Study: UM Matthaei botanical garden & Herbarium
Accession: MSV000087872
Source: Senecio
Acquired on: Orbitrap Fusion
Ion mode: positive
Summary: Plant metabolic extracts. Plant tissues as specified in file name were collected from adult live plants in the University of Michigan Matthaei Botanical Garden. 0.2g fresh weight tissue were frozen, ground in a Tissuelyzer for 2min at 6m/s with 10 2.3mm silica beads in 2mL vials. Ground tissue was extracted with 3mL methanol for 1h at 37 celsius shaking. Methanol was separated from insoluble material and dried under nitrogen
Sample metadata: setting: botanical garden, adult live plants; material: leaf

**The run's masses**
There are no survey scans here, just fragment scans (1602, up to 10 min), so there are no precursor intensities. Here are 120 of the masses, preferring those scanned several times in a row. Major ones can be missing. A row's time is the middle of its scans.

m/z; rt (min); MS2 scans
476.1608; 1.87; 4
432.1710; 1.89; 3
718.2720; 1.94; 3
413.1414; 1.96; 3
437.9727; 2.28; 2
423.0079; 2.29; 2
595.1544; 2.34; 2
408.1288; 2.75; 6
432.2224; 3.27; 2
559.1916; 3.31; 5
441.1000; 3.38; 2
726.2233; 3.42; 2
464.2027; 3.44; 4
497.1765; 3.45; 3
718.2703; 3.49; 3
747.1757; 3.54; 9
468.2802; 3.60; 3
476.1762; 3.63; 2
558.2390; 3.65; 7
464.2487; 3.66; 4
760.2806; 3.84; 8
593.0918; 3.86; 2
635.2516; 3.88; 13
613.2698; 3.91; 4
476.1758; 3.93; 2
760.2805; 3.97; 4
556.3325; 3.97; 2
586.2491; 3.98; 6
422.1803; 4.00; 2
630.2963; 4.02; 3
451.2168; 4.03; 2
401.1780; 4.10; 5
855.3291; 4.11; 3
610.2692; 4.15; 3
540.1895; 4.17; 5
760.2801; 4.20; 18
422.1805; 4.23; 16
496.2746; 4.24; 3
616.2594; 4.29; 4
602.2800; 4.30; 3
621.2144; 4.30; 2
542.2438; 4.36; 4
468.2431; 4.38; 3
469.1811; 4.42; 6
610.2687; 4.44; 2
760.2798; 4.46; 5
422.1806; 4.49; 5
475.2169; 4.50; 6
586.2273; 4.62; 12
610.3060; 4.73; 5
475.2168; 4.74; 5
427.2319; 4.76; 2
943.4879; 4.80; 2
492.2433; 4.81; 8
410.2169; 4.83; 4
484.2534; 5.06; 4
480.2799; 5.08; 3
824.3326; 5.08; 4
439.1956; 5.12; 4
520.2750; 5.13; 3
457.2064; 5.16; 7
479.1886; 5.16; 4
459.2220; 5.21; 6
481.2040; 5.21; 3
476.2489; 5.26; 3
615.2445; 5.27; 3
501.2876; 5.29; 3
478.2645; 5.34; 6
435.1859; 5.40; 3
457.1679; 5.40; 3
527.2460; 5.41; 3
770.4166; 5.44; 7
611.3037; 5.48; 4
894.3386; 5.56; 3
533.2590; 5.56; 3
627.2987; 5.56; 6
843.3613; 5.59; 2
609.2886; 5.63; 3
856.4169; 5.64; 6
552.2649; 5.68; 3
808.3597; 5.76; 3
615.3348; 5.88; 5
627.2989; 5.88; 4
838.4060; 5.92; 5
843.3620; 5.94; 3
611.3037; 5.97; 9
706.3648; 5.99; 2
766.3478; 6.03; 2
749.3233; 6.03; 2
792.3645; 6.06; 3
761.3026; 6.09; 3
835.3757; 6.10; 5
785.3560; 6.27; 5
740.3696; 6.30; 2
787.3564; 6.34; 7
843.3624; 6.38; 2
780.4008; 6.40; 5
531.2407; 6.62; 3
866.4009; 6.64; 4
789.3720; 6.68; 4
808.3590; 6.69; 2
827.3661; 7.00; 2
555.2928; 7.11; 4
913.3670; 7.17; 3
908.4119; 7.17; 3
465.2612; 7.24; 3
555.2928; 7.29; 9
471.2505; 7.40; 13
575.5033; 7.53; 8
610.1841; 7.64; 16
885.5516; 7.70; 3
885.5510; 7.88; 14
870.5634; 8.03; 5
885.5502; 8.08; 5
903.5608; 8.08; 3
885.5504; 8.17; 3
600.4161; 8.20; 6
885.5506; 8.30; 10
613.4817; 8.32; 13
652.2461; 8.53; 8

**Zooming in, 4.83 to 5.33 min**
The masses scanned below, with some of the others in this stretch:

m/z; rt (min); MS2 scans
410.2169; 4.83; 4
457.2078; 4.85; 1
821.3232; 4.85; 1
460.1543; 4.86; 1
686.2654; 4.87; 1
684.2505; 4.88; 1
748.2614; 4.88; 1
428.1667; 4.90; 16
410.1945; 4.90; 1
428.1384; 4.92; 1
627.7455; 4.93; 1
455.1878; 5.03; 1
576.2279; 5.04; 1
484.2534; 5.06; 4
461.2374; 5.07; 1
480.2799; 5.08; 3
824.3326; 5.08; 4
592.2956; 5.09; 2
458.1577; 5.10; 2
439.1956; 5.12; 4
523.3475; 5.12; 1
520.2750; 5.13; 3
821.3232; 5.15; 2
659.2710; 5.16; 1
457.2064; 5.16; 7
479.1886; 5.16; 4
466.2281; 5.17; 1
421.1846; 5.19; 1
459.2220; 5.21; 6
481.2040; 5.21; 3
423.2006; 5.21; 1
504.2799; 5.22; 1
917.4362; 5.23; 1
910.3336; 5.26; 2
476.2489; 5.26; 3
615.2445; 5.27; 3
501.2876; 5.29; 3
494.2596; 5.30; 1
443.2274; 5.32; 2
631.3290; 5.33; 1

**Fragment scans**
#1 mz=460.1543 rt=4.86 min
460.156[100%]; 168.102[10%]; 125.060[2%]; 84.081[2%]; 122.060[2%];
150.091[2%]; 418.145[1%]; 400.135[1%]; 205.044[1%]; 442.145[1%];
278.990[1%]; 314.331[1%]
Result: Losses from the precursor: C2H2O to 418.145, C2H4O2 to 400.135. Tentative formulas, best first: C30H22NO4+ 0.83. Assuming C30H22NO4+: assigned ions: 442.145 C30H20NO3+, 418.145 C28H20NO3+, 400.135 C28H18NO2+, 125.060 C7H9O2+, 122.060 C7H8NO+.

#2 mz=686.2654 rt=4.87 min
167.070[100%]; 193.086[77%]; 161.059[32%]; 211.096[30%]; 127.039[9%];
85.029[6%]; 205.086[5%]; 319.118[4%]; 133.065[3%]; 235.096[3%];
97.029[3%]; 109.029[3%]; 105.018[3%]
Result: C31H44NO16+; most likely C31H40O16 as [M+NH4]+. No structure assigned. Estimated probability 0.95.
Peak assignments: 85.029 C4H5O2+; 127.039 C6H7O3+; 161.059 C10H9O2+; 167.070 C9H11O3+; 193.086 C11H13O3+; 205.086 C12H13O3+; 211.096 C11H15O4+

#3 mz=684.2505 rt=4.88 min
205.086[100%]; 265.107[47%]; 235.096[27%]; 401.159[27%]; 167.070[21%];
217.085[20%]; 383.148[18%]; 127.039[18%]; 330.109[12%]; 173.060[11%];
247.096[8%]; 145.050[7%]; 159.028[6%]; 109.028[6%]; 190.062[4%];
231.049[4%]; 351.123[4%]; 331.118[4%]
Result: C31H42NO16+; most likely C31H38O16 as [M+NH4]+. No structure assigned. Estimated probability 0.99. Class: Lignan glycosides.
Peak assignments: 109.028 C6H5O2+; 127.039 C6H7O3+; 145.050 C6H9O4+; 159.028 C6H7O5+; 167.070 C9H11O3+; 173.060 C11H9O2+; 205.086 C12H13O3+; 217.085 C13H13O3+; 231.049 C9H11O7+; 235.096 C13H15O4+; 247.096 C14H15O4+; 265.107 C14H17O5+; 330.109 C18H18O6+•; 331.118 C18H19O6+; 351.123 C21H19O5+; 383.148 C22H23O6+; 401.159 C22H25O7+
Candidates for C31H38O16 [M+NH4]+, with the chance of each: 0.22 COc1cc(C2OCC3C(c4cc(OC)c(OC5OC(COC(=O)CC(=O)O)C(O)C(O)C5O)c(OC)c4)OCC23)cc(OC)c1O (in silico); 0.78 other

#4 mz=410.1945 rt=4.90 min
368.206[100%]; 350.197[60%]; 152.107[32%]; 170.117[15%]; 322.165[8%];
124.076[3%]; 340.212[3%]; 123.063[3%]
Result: Tentative formulas, best first: C19H33KNO6+ 0.17.

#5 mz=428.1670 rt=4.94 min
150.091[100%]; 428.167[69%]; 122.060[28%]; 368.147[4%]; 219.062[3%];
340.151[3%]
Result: Tentatively Clivoline, C=CC1=CC(C)C(C)(OC(C)=O)C(=O)OCC2=CCN(C)CCC(OC1=O)C2=O (C21H27NO7, [M+Na]+). Estimated probability 0.55. Class: Carboxylic acids and derivatives.
Peak assignments: 122.060 C7H8NO+; 150.091 C9H12NO+; 428.167 C21H27NNaO7+ (precursor)
Candidates for C21H27NO7 [M+Na]+, with the chance of each: 0.55 Clivoline, C=CC1=CC(C)C(C)(OC(C)=O)C(=O)OCC2=CCN(C)CCC(OC1=O)C2=O; 0.05 Clivorine, C=CC1=CC(C)C(C)(OC(C)=O)C(=O)OCC2=CC[N+]3(C)CCC(OC1=O)C23[O-]; 0.40 other

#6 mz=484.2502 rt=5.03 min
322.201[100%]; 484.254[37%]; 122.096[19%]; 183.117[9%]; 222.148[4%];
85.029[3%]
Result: By mass alone: 122.096 C8H12N+. Tentative formulas, best first: C19H38N3O11+ 0.41.

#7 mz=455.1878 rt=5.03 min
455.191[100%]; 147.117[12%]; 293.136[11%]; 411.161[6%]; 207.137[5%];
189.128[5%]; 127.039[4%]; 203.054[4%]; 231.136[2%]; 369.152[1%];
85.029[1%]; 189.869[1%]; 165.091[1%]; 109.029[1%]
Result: C20H32NaO10+; most likely C20H32O10 as [M+Na]+. No structure assigned. A better scan would help confirm this. Estimated probability 0.88.
Peak assignments: 85.029 C4H5O2+; 109.029 C6H5O2+; 127.039 C6H7O3+; 147.117 C11H15+; 165.091 C10H13O2+; 189.128 C13H17O+; 203.054 C6H12NaO6+; 207.137 C13H19O2+; 231.136 C13H20NaO2+; 293.136 C14H22NaO5+; 369.152 C16H26NaO8+; 455.191 C20H32NaO10+ (precursor)

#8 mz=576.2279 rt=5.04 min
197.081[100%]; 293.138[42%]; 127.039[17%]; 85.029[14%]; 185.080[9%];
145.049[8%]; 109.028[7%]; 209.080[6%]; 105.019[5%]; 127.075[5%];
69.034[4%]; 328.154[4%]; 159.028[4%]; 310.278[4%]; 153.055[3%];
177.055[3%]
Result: Tentative formulas, best first: C25H38NO14+ 0.86; C29H38NO9S+ 0.10. Top candidate: [M+NH4]+ of C25H34O14. Assuming C25H38NO14+: peaks explained: 293.138 C16H21O5+, 209.080 C11H13O4+, 197.081 C10H13O4+, 185.080 C9H13O4+, 145.049 C6H9O4+, 127.075 C7H11O2+, 127.039 C6H7O3+, 109.028 C6H5O2+, 105.019 C3H5O4+, 85.029 C4H5O2+, 69.034 C4H5O+.

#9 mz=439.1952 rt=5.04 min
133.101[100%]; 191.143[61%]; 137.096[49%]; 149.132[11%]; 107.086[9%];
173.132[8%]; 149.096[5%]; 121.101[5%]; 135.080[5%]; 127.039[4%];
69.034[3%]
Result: Ion formula C22H31O9+; adduct and structure open. Estimated probability 0.94.
Peak assignments: 107.086 C8H11+; 121.101 C9H13+; 127.039 C6H7O3+; 133.101 C10H13+; 135.080 C9H11O+; 137.096 C9H13O+; 149.096 C10H13O+; 149.132 C11H17+; 173.132 C13H17+; 191.143 C13H19O+

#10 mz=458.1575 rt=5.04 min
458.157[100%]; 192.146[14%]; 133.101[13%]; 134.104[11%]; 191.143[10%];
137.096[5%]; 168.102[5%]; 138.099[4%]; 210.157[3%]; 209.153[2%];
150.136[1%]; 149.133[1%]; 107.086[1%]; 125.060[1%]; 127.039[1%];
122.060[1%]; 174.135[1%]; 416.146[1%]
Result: By mass alone: 149.133 C11H17+, 133.101 C10H13+, 122.060 C7H8NO+, 107.086 C8H11+.

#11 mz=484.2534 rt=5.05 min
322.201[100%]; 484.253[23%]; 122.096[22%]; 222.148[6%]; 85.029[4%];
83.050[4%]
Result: C24H38NO9+; most likely C24H37NO9 as [M+H]+. No structure assigned. Estimated probability 0.78.
Peak assignments: 122.096 C8H12N+; 222.148 C13H20NO2+; 322.201 C18H28NO4+; 484.253 C24H38NO9+ (precursor)

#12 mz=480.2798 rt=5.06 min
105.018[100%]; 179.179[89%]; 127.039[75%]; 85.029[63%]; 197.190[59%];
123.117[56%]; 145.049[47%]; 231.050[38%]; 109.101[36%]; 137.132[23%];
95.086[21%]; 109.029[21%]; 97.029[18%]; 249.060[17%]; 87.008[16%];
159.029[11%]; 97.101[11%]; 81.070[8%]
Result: C22H42NO10+; most likely C22H38O10 as [M+NH4]+. No structure assigned. Estimated probability 0.99.
Peak assignments: 81.070 C6H9+; 85.029 C4H5O2+; 87.008 C3H3O3+; 95.086 C7H11+; 97.029 C5H5O2+; 97.101 C7H13+; 105.018 C3H5O4+; 109.029 C6H5O2+; 109.101 C8H13+; 123.117 C9H15+; 127.039 C6H7O3+; 137.132 C10H17+; 145.049 C6H9O4+; 159.029 C6H7O5+; 179.179 C13H23+; 197.190 C13H25O+; 231.050 C9H11O7+; 249.060 C9H13O8+

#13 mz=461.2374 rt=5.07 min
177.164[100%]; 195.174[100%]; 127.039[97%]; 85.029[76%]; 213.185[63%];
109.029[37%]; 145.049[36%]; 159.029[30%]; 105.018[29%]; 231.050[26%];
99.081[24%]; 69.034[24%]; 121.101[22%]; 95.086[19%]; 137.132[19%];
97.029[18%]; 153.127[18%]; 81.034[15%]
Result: Ion formula C22H37O10+; adduct and structure open. Estimated probability 0.99.
Peak assignments: 69.034 C4H5O+; 81.034 C5H5O+; 85.029 C4H5O2+; 95.086 C7H11+; 97.029 C5H5O2+; 99.081 C6H11O+; 105.018 C3H5O4+; 109.029 C6H5O2+; 121.101 C9H13+; 127.039 C6H7O3+; 137.132 C10H17+; 145.049 C6H9O4+; 153.127 C10H17O+; 159.029 C6H7O5+; 177.164 C13H21+; 195.174 C13H23O+; 213.185 C13H25O2+; 231.050 C9H11O7+

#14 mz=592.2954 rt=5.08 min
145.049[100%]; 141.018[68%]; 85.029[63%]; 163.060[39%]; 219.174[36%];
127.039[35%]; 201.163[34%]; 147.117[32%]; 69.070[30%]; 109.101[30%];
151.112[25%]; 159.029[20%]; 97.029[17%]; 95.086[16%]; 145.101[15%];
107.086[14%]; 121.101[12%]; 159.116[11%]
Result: C27H46NO13+; most likely C27H42O13 as [M+NH4]+. No structure assigned. Estimated probability 0.99.
Peak assignments: 69.070 C5H9+; 85.029 C4H5O2+; 95.086 C7H11+; 97.029 C5H5O2+; 107.086 C8H11+; 109.101 C8H13+; 121.101 C9H13+; 127.039 C6H7O3+; 141.018 C6H5O4+; 145.049 C6H9O4+; 145.101 C11H13+; 147.117 C11H15+; 151.112 C10H15O+; 159.029 C6H7O5+; 159.116 C12H15+; 163.060 C6H11O5+; 201.163 C15H21+; 219.174 C15H23O+

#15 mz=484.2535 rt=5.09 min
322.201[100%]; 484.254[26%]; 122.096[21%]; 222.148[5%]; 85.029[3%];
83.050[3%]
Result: C24H38NO9+; most likely C24H37NO9 as [M+H]+. No structure assigned. Estimated probability 0.78.
Peak assignments: 122.096 C8H12N+; 222.148 C13H20NO2+; 322.201 C18H28NO4+; 484.254 C24H38NO9+ (precursor)

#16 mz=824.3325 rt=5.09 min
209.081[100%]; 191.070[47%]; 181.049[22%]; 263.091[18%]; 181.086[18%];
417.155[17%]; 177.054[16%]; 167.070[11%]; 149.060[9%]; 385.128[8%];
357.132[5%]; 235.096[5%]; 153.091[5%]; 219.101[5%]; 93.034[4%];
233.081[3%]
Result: C39H54NO18+; most likely C39H50O18 as [M+NH4]+. No structure assigned. Estimated probability 0.98. Class: Lignan glycosides.
Peak assignments: 93.034 C6H5O+; 149.060 C9H9O2+; 153.091 C9H13O2+; 167.070 C9H11O3+; 177.054 C10H9O3+; 181.049 C9H9O4+; 181.086 C10H13O3+; 191.070 C11H11O3+; 209.081 C11H13O4+; 219.101 C13H15O3+; 235.096 C13H15O4+; 263.091 C14H15O5+; 357.132 C20H21O6+; 385.128 C21H21O7+; 417.155 C22H25O8+
Candidates for C39H50O18 [M+NH4]+, with the chance of each: 0.09 COc1cc(C2OCC3C(c4cc(OC)c(OC(CO)C(O)c5cc(OC)c(OC6OC(CO)C(O)C(O)C6O)c(OC)c5)c(OC)c4)OCC23)cc(OC)c1O; 0.07 COc1cc(C(O)C(CO)Oc2c(OC)cc(C3OCC4C(c5cc(OC)c(OC6OC(CO)C(O)C(O)C6O)c(OC)c5)OCC34)cc2OC)cc(OC)c1O; 0.84 other

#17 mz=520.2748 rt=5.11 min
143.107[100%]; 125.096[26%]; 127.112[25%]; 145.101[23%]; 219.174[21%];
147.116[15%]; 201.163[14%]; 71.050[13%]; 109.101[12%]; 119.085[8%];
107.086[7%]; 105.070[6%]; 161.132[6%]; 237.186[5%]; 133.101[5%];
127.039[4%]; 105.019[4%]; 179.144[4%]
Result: C24H42NO11+; most likely C24H38O11 as [M+NH4]+. No structure assigned. Estimated probability 0.98.
Peak assignments: 71.050 C4H7O+; 105.070 C8H9+; 107.086 C8H11+; 109.101 C8H13+; 119.085 C9H11+; 125.096 C8H13O+; 127.039 C6H7O3+; 127.112 C8H15O+; 133.101 C10H13+; 143.107 C8H15O2+; 145.101 C11H13+; 147.116 C11H15+; 161.132 C12H17+; 201.163 C15H21+; 219.174 C15H23O+; 237.186 C15H25O2+

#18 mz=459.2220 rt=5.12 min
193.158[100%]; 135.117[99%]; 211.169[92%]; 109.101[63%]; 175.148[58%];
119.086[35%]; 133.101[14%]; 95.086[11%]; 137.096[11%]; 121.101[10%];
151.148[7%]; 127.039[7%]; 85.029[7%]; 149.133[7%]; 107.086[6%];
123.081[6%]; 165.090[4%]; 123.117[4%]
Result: Tentatively CC1=CC(=O)CC(C)(C)C1CCC(C)OC1OC(COC(=O)CC(=O)O)C(O)C(O)C1O or a related isomer (C22H34O10, [M+H]+). Estimated probability 0.70. Class: Fatty Acyls.
Peak assignments: 85.029 C4H5O2+; 95.086 C7H11+; 107.086 C8H11+; 109.101 C8H13+; 119.086 C9H11+; 121.101 C9H13+; 123.081 C8H11O+; 123.117 C9H15+; 127.039 C6H7O3+; 133.101 C10H13+; 135.117 C10H15+; 137.096 C9H13O+; 149.133 C11H17+; 151.148 C11H19+; 165.090 C10H13O2+; 175.148 C13H19+; 193.158 C13H21O+; 211.169 C13H23O2+

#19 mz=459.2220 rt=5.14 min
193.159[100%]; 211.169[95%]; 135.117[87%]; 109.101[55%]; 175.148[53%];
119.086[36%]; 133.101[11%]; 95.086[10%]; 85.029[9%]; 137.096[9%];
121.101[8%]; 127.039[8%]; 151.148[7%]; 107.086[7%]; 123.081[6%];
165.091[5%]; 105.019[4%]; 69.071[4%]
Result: Tentatively CC1=CC(=O)CC(C)(C)C1CCC(C)OC1OC(COC(=O)CC(=O)O)C(O)C(O)C1O or a related isomer (C22H34O10, [M+H]+). Estimated probability 0.70. Class: Fatty Acyls.
Peak assignments: 85.029 C4H5O2+; 95.086 C7H11+; 105.019 C3H5O4+; 107.086 C8H11+; 109.101 C8H13+; 119.086 C9H11+; 121.101 C9H13+; 123.081 C8H11O+; 127.039 C6H7O3+; 133.101 C10H13+; 135.117 C10H15+; 137.096 C9H13O+; 151.148 C11H19+; 165.091 C10H13O2+; 175.148 C13H19+; 193.159 C13H21O+; 211.169 C13H23O2+

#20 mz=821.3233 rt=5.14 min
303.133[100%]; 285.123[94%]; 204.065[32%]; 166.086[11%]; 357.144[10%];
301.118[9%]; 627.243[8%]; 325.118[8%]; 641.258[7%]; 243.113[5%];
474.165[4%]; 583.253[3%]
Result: C41H49N4O14+; most likely C41H48N4O14 as [M+H]+. No structure assigned. Estimated probability 0.98. Class: Tetrapyrroles and derivatives.
Peak assignments: 166.086 C9H12NO2+; 204.065 C11H10NO3+; 243.113 C14H15N2O2+; 285.123 C16H17N2O3+; 301.118 C16H17N2O4+; 303.133 C16H19N2O4+; 325.118 C18H17N2O4+; 357.144 C19H21N2O5+
Candidates, with the chance of each: 0.10 COC(=O)C1C(=O)c2c([nH]c(Cc3[nH]c(C=O)c(C)c3CCOC3OC(CO)C(O)C(O)C3O)c2C)C1c1[nH]c(C=C2NC(=O)C(C3CO3)=C2C)c(C)c1CCC(=O)O as [M+H]+ (in silico); 0.04 Ep-PxB-2, COC(=O)C1C(=O)c2c([nH]c(Cc3[nH]c(C=O)c(C)c3CCOC3OC(CO)C(O)C(O)C3O)c2C)C1c1[nH]c(C=C2NC(=O)C(C(O)CO)=C2C)c(C)c1CCC(=O)O as [M+H-H2O]+; 0.03 COC(=O)C1C(=O)c2c([nH]c(Cc3[nH]c(C=O)c(C)c3CCOC3OC(CO)C=C(O)C3O)c2C)C1c1[nH]c(C=C2NC(=O)C(C(O)CO)=C2C)c(C)c1CCC(=O)O as [M+H]+ (in silico); 0.83 other

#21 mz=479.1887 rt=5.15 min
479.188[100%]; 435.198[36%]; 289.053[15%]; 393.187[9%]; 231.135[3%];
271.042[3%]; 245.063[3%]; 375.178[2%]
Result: C22H32NaO10+; most likely C22H32O10 as [M+Na]+. No structure assigned. A better scan would help confirm this. Estimated probability 0.90.
Peak assignments: 231.135 C13H20NaO2+; 245.063 C8H14NaO7+; 271.042 C9H12NaO8+; 289.053 C9H14NaO9+; 375.178 C19H28NaO6+; 393.187 C19H30NaO7+; 435.198 C21H32NaO8+; 479.188 C22H32NaO10+ (precursor)
Candidates for C22H32O10 [M+Na]+, with the chance of each: 0.14 CC1=CC(=O)CC(C)(C)C1C=CC(C)OC1OC(COC(=O)CC(=O)O)C(O)C(O)C1O (in silico); 0.86 other

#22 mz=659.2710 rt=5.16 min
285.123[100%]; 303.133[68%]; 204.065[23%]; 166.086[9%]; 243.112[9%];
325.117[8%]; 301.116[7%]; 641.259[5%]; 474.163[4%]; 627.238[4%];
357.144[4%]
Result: C35H39N4O9+; most likely C35H38N4O9 as [M+H]+. No structure assigned. Estimated probability 0.92. Class: Tetrapyrroles and derivatives.
Peak assignments: 166.086 C9H12NO2+; 204.065 C11H10NO3+; 243.112 C14H15N2O2+; 285.123 C16H17N2O3+; 303.133 C16H19N2O4+; 325.117 C18H17N2O4+; 641.259 C35H37N4O8+
Candidates for C35H38N4O9 [M+H]+, with the chance of each: 0.20 COC(=O)C1C(=O)c2c([nH]c(Cc3[nH]c(C=O)c(C)c3CCO)c2C)C1c1[nH]c(C=C2NC(=O)C(C3CO3)=C2C)c(C)c1CCC(=O)O (in silico); 0.80 other

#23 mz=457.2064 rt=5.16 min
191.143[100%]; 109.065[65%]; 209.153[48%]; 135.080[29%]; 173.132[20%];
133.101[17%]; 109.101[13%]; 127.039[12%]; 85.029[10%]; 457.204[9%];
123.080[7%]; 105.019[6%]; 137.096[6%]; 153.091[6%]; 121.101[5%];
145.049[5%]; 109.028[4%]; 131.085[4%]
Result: Appears at about the same time as scan 21, and the two masses fit one molecule, C22H32O10, as [M+Na]+ there and [M+H]+ here. That would make the ion C22H33O10+.
Peak assignments: 85.029 C4H5O2+; 105.019 C3H5O4+; 109.065 C7H9O+; 109.101 C8H13+; 121.101 C9H13+; 123.080 C8H11O+; 127.039 C6H7O3+; 133.101 C10H13+; 135.080 C9H11O+; 137.096 C9H13O+; 145.049 C6H9O4+; 153.091 C9H13O2+; 173.132 C13H17+; 191.143 C13H19O+; 209.153 C13H21O2+; 457.204 C22H33O10+ (precursor)

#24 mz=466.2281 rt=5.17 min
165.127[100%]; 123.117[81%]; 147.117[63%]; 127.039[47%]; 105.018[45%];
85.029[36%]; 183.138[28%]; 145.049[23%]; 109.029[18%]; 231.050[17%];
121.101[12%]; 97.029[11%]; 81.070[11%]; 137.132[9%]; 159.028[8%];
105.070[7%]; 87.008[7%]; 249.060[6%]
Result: C20H36NO11+; most likely C20H32O11 as [M+NH4]+. No structure assigned. Estimated probability 0.99.
Peak assignments: 81.070 C6H9+; 85.029 C4H5O2+; 87.008 C3H3O3+; 97.029 C5H5O2+; 105.018 C3H5O4+; 105.070 C8H9+; 109.029 C6H5O2+; 121.101 C9H13+; 123.117 C9H15+; 127.039 C6H7O3+; 137.132 C10H17+; 145.049 C6H9O4+; 147.117 C11H15+; 159.028 C6H7O5+; 165.127 C11H17O+; 183.138 C11H19O2+; 231.050 C9H11O7+; 249.060 C9H13O8+

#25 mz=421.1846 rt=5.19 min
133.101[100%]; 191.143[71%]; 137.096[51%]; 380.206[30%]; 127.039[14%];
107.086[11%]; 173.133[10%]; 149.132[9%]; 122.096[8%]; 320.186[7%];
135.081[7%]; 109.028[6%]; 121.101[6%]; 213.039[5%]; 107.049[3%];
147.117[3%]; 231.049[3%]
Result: Ion formula C22H29O8+; adduct and structure open. Estimated probability 0.93.
Peak assignments: 107.086 C8H11+; 109.028 C6H5O2+; 121.101 C9H13+; 127.039 C6H7O3+; 133.101 C10H13+; 135.081 C9H11O+; 137.096 C9H13O+; 149.132 C11H17+; 173.133 C13H17+; 191.143 C13H19O+; 213.039 C9H9O6+

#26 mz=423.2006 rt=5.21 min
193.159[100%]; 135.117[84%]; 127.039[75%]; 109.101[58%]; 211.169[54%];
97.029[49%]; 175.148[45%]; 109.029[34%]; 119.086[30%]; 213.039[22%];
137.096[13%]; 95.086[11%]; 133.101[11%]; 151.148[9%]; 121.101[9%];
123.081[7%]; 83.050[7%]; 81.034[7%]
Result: Comes out with scan 18, and together they fit one molecule, C22H34O10, as [M+H]+ there and [M+H-2H2O]+ here. That would make the ion C22H31O8+.
Peak assignments: 81.034 C5H5O+; 83.050 C5H7O+; 95.086 C7H11+; 97.029 C5H5O2+; 109.029 C6H5O2+; 109.101 C8H13+; 119.086 C9H11+; 121.101 C9H13+; 123.081 C8H11O+; 127.039 C6H7O3+; 133.101 C10H13+; 135.117 C10H15+; 137.096 C9H13O+; 151.148 C11H19+; 175.148 C13H19+; 193.159 C13H21O+; 211.169 C13H23O2+; 213.039 C9H9O6+

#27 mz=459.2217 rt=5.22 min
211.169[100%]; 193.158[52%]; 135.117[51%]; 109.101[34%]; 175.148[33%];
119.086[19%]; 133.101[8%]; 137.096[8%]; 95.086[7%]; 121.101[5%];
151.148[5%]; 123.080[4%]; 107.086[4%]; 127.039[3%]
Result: Tentatively CC1=CC(=O)CC(C)(C)C1CCC(C)OC1OC(COC(=O)CC(=O)O)C(O)C(O)C1O or a related isomer (C22H34O10, [M+H]+). Estimated probability 0.70. Class: Fatty Acyls.
Peak assignments: 95.086 C7H11+; 109.101 C8H13+; 119.086 C9H11+; 121.101 C9H13+; 123.080 C8H11O+; 133.101 C10H13+; 135.117 C10H15+; 137.096 C9H13O+; 151.148 C11H19+; 175.148 C13H19+; 193.158 C13H21O+; 211.169 C13H23O2+

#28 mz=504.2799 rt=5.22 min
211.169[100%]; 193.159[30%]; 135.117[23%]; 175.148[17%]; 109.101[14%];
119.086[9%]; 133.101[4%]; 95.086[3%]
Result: C24H42NO10+; most likely C24H38O10 as [M+NH4]+. No structure assigned. Estimated probability 0.98. Class: Fatty Acyls.
Peak assignments: 109.101 C8H13+; 119.086 C9H11+; 135.117 C10H15+; 175.148 C13H19+; 193.159 C13H21O+; 211.169 C13H23O2+

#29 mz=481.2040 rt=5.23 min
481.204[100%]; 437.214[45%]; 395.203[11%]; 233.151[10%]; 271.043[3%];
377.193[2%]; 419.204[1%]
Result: Elutes with scan 18, and the two masses fit one molecule, C22H34O10, as [M+H]+ there and [M+Na]+ here. The ion is then C22H34NaO10+.
Peak assignments: 233.151 C13H22NaO2+; 271.043 C9H12NaO8+; 377.193 C19H30NaO6+; 395.203 C19H32NaO7+; 437.214 C21H34NaO8+; 481.204 C22H34NaO10+ (precursor)
Candidates for C22H34O10 [M+Na]+, with the chance of each: 0.35 CC1=CC(=O)CC(C)(C)C1CCC(C)OC1OC(COC(=O)CC(=O)O)C(O)C(O)C1O; 0.65 other

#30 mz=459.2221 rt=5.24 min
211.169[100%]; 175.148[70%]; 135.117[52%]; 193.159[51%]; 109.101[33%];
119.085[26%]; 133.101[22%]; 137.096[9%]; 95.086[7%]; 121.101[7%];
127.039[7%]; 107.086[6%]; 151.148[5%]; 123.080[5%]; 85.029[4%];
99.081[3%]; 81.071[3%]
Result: Tentatively CC1=CC(=O)CC(C)(C)C1CCC(C)OC1OC(COC(=O)CC(=O)O)C(O)C(O)C1O or a related isomer (C22H34O10, [M+H]+). Estimated probability 0.69. Class: Fatty Acyls.
Peak assignments: 85.029 C4H5O2+; 95.086 C7H11+; 107.086 C8H11+; 109.101 C8H13+; 119.085 C9H11+; 121.101 C9H13+; 123.080 C8H11O+; 127.039 C6H7O3+; 133.101 C10H13+; 135.117 C10H15+; 137.096 C9H13O+; 151.148 C11H19+; 175.148 C13H19+; 193.159 C13H21O+; 211.169 C13H23O2+

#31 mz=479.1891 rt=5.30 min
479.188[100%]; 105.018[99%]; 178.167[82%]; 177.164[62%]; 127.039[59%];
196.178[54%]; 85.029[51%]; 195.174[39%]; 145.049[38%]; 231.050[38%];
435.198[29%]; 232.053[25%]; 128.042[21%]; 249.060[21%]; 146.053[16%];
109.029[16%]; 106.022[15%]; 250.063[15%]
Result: Best ion formula, uncertain: C22H32NaO10+. Estimated probability 0.81.
Peak assignments: 85.029 C4H5O2+; 105.018 C3H5O4+; 109.029 C6H5O2+; 127.039 C6H7O3+; 145.049 C6H9O4+; 177.164 C13H21+; 195.174 C13H23O+; 231.050 C9H11O7+; 249.060 C9H13O8+; 250.063 C16H10O3+•; 435.198 C21H32NaO8+; 479.188 C22H32NaO10+ (precursor)

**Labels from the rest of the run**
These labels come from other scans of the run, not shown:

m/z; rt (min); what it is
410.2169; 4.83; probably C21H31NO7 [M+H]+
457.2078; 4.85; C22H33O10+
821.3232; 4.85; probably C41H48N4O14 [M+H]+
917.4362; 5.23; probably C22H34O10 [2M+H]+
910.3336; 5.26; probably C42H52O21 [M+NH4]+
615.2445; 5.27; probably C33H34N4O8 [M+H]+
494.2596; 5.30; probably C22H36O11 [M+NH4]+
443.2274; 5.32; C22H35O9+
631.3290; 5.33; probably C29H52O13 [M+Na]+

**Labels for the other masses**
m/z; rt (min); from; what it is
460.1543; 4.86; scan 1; unassigned
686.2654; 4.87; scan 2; probably C31H40O16 [M+NH4]+
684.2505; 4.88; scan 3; probably C31H38O16 [M+NH4]+
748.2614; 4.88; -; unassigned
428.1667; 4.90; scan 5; tentatively Clivoline, C21H27NO7 [M+Na]+
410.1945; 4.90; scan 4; unassigned
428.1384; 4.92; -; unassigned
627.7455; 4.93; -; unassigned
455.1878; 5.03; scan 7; probably C20H32O10 [M+Na]+
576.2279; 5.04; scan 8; unassigned
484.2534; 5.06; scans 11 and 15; probably C24H37NO9 [M+H]+
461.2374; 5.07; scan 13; C22H37O10+
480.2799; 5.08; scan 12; probably C22H38O10 [M+NH4]+
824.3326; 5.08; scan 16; probably C39H50O18 [M+NH4]+
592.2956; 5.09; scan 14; probably C27H42O13 [M+NH4]+
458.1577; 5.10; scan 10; unassigned
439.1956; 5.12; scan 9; C22H31O9+
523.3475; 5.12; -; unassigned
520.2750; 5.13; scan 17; probably C24H38O11 [M+NH4]+
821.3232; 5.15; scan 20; probably C41H48N4O14 [M+H]+
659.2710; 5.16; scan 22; probably C35H38N4O9 [M+H]+
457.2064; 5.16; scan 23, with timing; probably [M+H]+ of the molecule that gives 479.1886 (C22H32O10)
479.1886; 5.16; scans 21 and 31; probably C22H32O10 [M+Na]+
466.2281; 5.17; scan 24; probably C20H32O11 [M+NH4]+
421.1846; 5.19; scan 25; C22H29O8+
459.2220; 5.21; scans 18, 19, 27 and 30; tentatively CC1=CC(=O)CC(C)(C)C1CCC(C)OC1OC(COC(=O)CC(=O)O)C(O)C(O)C1O or an isomer, C22H34O10 [M+H]+
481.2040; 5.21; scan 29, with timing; probably [M+Na]+ of the molecule that gives 459.2220 (C22H34O10)
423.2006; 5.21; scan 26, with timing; probably [M+H-2H2O]+ of the molecule that gives 459.2220 (C22H34O10)
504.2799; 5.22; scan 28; probably C24H38O10 [M+NH4]+
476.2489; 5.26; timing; probably [M+NH4]+ of the molecule that gives 459.2220 (C22H34O10)
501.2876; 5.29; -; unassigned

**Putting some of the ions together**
- At 5.16 min, 2 masses probably come from one molecule, C22H32O10: 479.1886 [M+Na]+ and 457.2064 [M+H]+.
- At 5.21 min, 4 masses probably come from one molecule, tentatively CC1=CC(=O)CC(C)(C)C1CCC(C)OC1OC(COC(=O)CC(=O)O)C(O)C(O)C1O or an isomer (C22H34O10): 459.2220 [M+H]+, 481.2040 [M+Na]+, 476.2489 [M+NH4]+ and 423.2006 [M+H-2H2O]+.